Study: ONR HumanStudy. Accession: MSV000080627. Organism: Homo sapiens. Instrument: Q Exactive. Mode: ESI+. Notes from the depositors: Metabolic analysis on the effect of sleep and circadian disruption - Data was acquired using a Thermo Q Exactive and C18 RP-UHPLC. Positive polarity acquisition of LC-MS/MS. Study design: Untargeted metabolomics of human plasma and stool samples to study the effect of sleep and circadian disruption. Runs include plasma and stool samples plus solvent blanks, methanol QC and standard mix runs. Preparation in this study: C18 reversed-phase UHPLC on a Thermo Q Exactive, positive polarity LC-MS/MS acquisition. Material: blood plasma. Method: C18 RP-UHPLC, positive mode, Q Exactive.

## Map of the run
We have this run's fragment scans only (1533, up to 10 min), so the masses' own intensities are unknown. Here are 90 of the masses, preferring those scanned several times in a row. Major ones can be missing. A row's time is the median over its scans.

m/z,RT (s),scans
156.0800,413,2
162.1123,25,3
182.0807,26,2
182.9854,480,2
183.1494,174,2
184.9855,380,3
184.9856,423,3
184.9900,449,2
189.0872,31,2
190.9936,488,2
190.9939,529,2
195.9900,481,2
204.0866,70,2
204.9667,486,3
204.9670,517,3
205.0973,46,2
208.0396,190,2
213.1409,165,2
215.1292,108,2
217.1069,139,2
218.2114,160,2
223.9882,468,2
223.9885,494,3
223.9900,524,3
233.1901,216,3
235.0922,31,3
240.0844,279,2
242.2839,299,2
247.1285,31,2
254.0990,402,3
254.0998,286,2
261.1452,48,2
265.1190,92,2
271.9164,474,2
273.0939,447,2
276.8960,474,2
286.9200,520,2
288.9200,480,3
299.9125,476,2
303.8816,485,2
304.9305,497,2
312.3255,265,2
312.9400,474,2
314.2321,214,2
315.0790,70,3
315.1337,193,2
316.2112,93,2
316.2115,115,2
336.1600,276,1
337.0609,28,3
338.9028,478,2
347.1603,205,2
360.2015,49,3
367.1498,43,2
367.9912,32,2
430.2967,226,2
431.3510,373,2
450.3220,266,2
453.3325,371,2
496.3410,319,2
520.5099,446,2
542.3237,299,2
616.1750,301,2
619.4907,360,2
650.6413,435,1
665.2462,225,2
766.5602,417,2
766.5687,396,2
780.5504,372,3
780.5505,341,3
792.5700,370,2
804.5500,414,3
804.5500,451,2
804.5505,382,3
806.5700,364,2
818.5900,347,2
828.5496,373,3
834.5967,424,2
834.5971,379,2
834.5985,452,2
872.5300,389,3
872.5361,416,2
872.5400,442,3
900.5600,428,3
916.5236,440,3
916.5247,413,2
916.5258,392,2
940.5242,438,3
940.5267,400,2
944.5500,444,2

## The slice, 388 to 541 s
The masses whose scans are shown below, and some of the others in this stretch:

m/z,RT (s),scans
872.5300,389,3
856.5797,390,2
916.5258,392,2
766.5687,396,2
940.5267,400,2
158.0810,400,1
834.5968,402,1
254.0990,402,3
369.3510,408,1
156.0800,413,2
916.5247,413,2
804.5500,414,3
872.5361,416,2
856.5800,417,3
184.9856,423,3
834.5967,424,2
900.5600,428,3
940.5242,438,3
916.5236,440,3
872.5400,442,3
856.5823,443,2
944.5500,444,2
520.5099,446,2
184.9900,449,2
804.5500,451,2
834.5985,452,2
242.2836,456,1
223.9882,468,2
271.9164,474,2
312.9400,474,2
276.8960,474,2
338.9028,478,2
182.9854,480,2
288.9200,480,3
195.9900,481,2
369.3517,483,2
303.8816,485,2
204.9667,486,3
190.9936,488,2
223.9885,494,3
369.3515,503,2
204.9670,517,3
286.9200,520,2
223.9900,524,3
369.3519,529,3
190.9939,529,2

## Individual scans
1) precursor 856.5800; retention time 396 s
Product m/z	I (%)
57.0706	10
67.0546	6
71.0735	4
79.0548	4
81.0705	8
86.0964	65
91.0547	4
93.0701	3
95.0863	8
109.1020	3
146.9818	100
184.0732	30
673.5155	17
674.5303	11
[M+Na]+ of PC 40:6, C48H84NO8P.
Peaks: m/z 146.9818 C2H5NaO4P+ | m/z 95.0863 C7H11+ | m/z 86.0964 C5H12N+ | m/z 81.0705 C6H9+ | m/z 67.0546 C5H7+ | m/z 57.0706 C4H9+

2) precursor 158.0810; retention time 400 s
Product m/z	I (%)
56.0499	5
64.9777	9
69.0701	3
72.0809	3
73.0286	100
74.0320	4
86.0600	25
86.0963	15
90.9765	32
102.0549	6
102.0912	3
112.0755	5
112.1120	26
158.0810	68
Ion formula C7H12NO3+; adduct and structure open.
Peaks: m/z 158.0810 C7H12NO3+ precursor | m/z 112.0755 C6H10NO+ loss of CH2O2 | m/z 102.0549 C4H8NO2+ loss of C3H4O | m/z 86.0963 C5H12N+ loss of C2O3 | m/z 86.0600 C4H8NO+ loss of C3H4O2 | m/z 73.0286 C3H5O2+ loss of C4H7NO | m/z 56.0499 C3H6N+

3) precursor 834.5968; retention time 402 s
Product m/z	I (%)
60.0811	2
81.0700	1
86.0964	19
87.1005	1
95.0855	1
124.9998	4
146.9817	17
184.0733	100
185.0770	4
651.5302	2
[M+H]+ of PC 40:6, C48H84NO8P.
Peaks: m/z 184.0733 C5H15NO4P+ | m/z 124.9998 C2H6O4P+ | m/z 86.0964 C5H12N+

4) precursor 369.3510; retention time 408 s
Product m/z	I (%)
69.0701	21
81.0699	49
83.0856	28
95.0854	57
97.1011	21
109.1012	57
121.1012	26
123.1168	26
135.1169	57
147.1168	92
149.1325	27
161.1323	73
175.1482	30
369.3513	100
Ion formula C27H45+; adduct and structure open. Class: Steroids and steroid derivatives.
Peaks: m/z 369.3513 C27H45+ precursor | m/z 175.1482 C13H19+ | m/z 161.1323 C12H17+ | m/z 149.1325 C11H17+ | m/z 147.1168 C11H15+ | m/z 135.1169 C10H15+ | m/z 123.1168 C9H15+ | m/z 121.1012 C9H13+ | m/z 109.1012 C8H13+ | m/z 97.1011 C7H13+ | m/z 95.0854 C7H11+ | m/z 83.0856 C6H11+ | m/z 81.0699 C6H9+ | m/z 69.0701 C5H9+

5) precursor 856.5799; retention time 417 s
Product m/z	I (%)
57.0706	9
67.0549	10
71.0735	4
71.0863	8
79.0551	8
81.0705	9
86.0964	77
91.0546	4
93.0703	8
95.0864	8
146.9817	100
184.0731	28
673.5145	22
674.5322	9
[M+Na]+ of PC 40:6, C48H84NO8P.
Peaks: m/z 146.9817 C2H5NaO4P+ | m/z 95.0864 C7H11+ | m/z 93.0703 C7H9+ | m/z 91.0546 C7H7+ | m/z 86.0964 C5H12N+ | m/z 81.0705 C6H9+ | m/z 79.0551 C6H7+ | m/z 71.0863 C5H11+ | m/z 67.0549 C5H7+ | m/z 57.0706 C4H9+

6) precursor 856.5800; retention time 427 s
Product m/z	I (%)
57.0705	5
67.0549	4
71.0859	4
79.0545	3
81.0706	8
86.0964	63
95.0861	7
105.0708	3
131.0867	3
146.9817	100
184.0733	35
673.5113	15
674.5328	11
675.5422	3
[M+Na]+ of PC 40:6, C48H84NO8P.
Peaks: m/z 146.9817 C2H5NaO4P+ | m/z 95.0861 C7H11+ | m/z 86.0964 C5H12N+ | m/z 81.0706 C6H9+ | m/z 71.0859 C5H11+ | m/z 67.0549 C5H7+ | m/z 57.0705 C4H9+

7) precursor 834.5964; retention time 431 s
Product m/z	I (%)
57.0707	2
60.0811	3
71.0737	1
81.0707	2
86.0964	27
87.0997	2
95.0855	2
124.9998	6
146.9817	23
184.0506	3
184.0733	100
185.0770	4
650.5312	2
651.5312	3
[M+H]+ of PC 40:6, C48H84NO8P.
Peaks: m/z 184.0733 C5H15NO4P+ | m/z 124.9998 C2H6O4P+ | m/z 86.0964 C5H12N+

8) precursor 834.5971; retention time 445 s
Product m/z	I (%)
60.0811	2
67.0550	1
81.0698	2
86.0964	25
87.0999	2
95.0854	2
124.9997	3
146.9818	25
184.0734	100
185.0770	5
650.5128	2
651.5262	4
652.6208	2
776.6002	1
[M+H]+ of PC 40:6, C48H84NO8P.
Peaks: m/z 184.0734 C5H15NO4P+ | m/z 86.0964 C5H12N+

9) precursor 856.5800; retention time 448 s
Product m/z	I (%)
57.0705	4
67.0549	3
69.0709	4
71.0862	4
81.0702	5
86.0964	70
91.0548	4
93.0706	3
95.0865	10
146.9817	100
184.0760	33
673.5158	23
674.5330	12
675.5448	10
[M+Na]+ of PC 40:6, C48H84NO8P.
Peaks: m/z 184.0760 C12H10NO+ | m/z 146.9817 C2H5NaO4P+ | m/z 95.0865 C7H11+ | m/z 91.0548 C7H7+ | m/z 86.0964 C5H12N+ | m/z 81.0702 C6H9+ | m/z 71.0862 C5H11+

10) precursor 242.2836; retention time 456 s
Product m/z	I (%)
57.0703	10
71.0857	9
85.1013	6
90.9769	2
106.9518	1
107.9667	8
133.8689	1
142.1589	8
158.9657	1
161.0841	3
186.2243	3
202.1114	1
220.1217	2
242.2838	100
Ion formula C16H36N+; adduct and structure open. Class: Organonitrogen compounds.
Peaks: m/z 242.2838 C16H36N+ precursor | m/z 142.1589 C9H20N+ | m/z 85.1013 C6H13+ | m/z 71.0857 C5H11+ | m/z 57.0703 C4H9+

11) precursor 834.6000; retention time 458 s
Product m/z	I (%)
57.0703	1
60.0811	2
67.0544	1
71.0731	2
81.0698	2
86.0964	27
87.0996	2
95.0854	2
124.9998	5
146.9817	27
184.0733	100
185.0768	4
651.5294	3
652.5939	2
[M+H]+ of PC 40:6, C48H84NO8P.
Peaks: m/z 184.0733 C5H15NO4P+ | m/z 124.9998 C2H6O4P+ | m/z 86.0964 C5H12N+

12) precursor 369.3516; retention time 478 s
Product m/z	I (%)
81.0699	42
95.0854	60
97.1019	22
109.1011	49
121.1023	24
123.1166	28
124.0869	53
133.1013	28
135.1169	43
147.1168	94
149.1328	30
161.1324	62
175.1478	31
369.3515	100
Ion formula C27H45+; adduct and structure open. Class: Steroids and steroid derivatives.
Peaks: m/z 369.3515 C27H45+ precursor | m/z 175.1478 C13H19+ | m/z 161.1324 C12H17+ | m/z 149.1328 C11H17+ | m/z 147.1168 C11H15+ | m/z 135.1169 C10H15+ | m/z 133.1013 C10H13+ | m/z 123.1166 C9H15+ | m/z 121.1023 C9H13+ | m/z 109.1011 C8H13+ | m/z 97.1019 C7H13+ | m/z 95.0854 C7H11+ | m/z 81.0699 C6H9+

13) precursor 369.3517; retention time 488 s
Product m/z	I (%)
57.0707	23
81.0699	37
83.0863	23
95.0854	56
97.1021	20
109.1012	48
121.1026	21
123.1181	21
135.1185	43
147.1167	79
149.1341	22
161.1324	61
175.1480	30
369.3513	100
Ion formula C27H45+; adduct and structure open. Class: Steroids and steroid derivatives.
Peaks: m/z 369.3513 C27H45+ precursor | m/z 175.1480 C13H19+ | m/z 161.1324 C12H17+ | m/z 147.1167 C11H15+ | m/z 109.1012 C8H13+ | m/z 97.1021 C7H13+ | m/z 95.0854 C7H11+ | m/z 83.0863 C6H11+ | m/z 81.0699 C6H9+ | m/z 57.0707 C4H9+

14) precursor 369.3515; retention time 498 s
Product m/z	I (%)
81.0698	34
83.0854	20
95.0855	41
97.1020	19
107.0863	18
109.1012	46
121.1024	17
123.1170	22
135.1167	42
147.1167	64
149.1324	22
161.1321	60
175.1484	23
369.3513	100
Ion formula C27H45+; adduct and structure open. Class: Steroids and steroid derivatives.
Peaks: m/z 369.3513 C27H45+ precursor | m/z 175.1484 C13H19+ | m/z 161.1321 C12H17+ | m/z 149.1324 C11H17+ | m/z 147.1167 C11H15+ | m/z 135.1167 C10H15+ | m/z 123.1170 C9H15+ | m/z 109.1012 C8H13+ | m/z 107.0863 C8H11+ | m/z 97.1020 C7H13+ | m/z 95.0855 C7H11+ | m/z 83.0854 C6H11+ | m/z 81.0698 C6H9+

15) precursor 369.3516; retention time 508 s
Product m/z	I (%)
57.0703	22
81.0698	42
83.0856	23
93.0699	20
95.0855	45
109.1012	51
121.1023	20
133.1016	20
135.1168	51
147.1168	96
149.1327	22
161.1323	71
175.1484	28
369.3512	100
Ion formula C27H45+; adduct and structure open. Class: Steroids and steroid derivatives.
Peaks: m/z 369.3512 C27H45+ precursor | m/z 175.1484 C13H19+ | m/z 161.1323 C12H17+ | m/z 149.1327 C11H17+ | m/z 147.1168 C11H15+ | m/z 135.1168 C10H15+ | m/z 133.1016 C10H13+ | m/z 121.1023 C9H13+ | m/z 109.1012 C8H13+ | m/z 95.0855 C7H11+ | m/z 93.0699 C7H9+ | m/z 83.0856 C6H11+ | m/z 81.0698 C6H9+ | m/z 57.0703 C4H9+

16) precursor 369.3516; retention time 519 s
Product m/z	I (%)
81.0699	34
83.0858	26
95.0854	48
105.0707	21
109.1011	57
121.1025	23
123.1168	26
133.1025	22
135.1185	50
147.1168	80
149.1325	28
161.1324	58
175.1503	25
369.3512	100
Ion formula C27H45+; adduct and structure open. Class: Steroids and steroid derivatives.
Peaks: m/z 369.3512 C27H45+ precursor | m/z 161.1324 C12H17+ | m/z 149.1325 C11H17+ | m/z 147.1168 C11H15+ | m/z 123.1168 C9H15+ | m/z 109.1011 C8H13+ | m/z 105.0707 C8H9+ | m/z 95.0854 C7H11+ | m/z 83.0858 C6H11+ | m/z 81.0699 C6H9+

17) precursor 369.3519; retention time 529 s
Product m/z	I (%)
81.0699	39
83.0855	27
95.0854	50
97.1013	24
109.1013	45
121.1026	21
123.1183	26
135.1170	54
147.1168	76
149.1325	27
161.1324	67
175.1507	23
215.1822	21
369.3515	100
Ion formula C27H45+; adduct and structure open.
Peaks: m/z 369.3515 C27H45+ precursor | m/z 161.1324 C12H17+ | m/z 149.1325 C11H17+ | m/z 147.1168 C11H15+ | m/z 135.1170 C10H15+ | m/z 109.1013 C8H13+ | m/z 97.1013 C7H13+ | m/z 95.0854 C7H11+ | m/z 83.0855 C6H11+ | m/z 81.0699 C6H9+

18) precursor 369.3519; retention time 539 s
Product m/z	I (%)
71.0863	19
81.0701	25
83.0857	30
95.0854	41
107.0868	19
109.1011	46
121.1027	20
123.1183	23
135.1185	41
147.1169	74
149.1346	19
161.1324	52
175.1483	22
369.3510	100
Ion formula C27H45+; adduct and structure open. Class: Steroids and steroid derivatives.
Peaks: m/z 369.3510 C27H45+ precursor | m/z 175.1483 C13H19+ | m/z 161.1324 C12H17+ | m/z 147.1169 C11H15+ | m/z 109.1011 C8H13+ | m/z 95.0854 C7H11+ | m/z 83.0857 C6H11+ | m/z 81.0701 C6H9+ | m/z 71.0863 C5H11+

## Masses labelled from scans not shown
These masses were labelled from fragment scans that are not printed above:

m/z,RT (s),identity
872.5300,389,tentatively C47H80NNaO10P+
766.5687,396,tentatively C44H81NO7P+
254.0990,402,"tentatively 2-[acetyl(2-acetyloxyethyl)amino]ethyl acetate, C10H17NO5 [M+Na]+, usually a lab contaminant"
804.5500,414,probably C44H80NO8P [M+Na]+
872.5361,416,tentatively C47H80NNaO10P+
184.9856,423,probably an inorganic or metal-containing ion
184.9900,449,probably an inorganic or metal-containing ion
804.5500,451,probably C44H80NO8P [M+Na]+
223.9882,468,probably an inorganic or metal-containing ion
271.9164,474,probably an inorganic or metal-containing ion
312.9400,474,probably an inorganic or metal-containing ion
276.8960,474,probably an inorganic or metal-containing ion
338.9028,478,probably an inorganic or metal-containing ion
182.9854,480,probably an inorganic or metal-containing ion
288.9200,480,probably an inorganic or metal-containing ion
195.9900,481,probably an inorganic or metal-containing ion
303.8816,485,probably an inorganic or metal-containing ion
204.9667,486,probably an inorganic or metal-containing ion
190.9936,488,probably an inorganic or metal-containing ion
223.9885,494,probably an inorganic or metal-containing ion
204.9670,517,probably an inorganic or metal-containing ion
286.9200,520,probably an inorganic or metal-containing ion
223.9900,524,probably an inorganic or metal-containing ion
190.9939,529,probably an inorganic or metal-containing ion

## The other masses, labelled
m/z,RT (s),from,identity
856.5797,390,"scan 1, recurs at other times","PC 40:6, C48H84NO8P [M+Na]+ (perhaps background, or a peak's tail)"
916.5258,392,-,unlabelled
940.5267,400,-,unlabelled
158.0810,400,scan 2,C7H12NO3+
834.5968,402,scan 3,"PC 40:6, C48H84NO8P [M+H]+"
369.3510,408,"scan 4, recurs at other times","C27H45+ (perhaps background, or a peak's tail)"
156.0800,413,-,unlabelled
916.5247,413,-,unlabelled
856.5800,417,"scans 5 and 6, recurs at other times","PC 40:6, C48H84NO8P [M+Na]+ (perhaps background, or a peak's tail)"
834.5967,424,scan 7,"PC 40:6, C48H84NO8P [M+H]+"
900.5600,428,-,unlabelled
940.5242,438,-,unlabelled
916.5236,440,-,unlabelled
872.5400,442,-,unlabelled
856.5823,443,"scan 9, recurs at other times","PC 40:6, C48H84NO8P [M+Na]+ (perhaps background, or a peak's tail)"
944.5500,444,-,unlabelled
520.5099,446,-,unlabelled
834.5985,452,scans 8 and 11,"PC 40:6, C48H84NO8P [M+H]+"
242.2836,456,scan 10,C16H36N+
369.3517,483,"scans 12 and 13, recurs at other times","C27H45+ (perhaps background, or a peak's tail)"
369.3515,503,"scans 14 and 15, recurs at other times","C27H45+ (perhaps background, or a peak's tail)"
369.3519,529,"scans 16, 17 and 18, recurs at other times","C27H45+ (perhaps background, or a peak's tail)"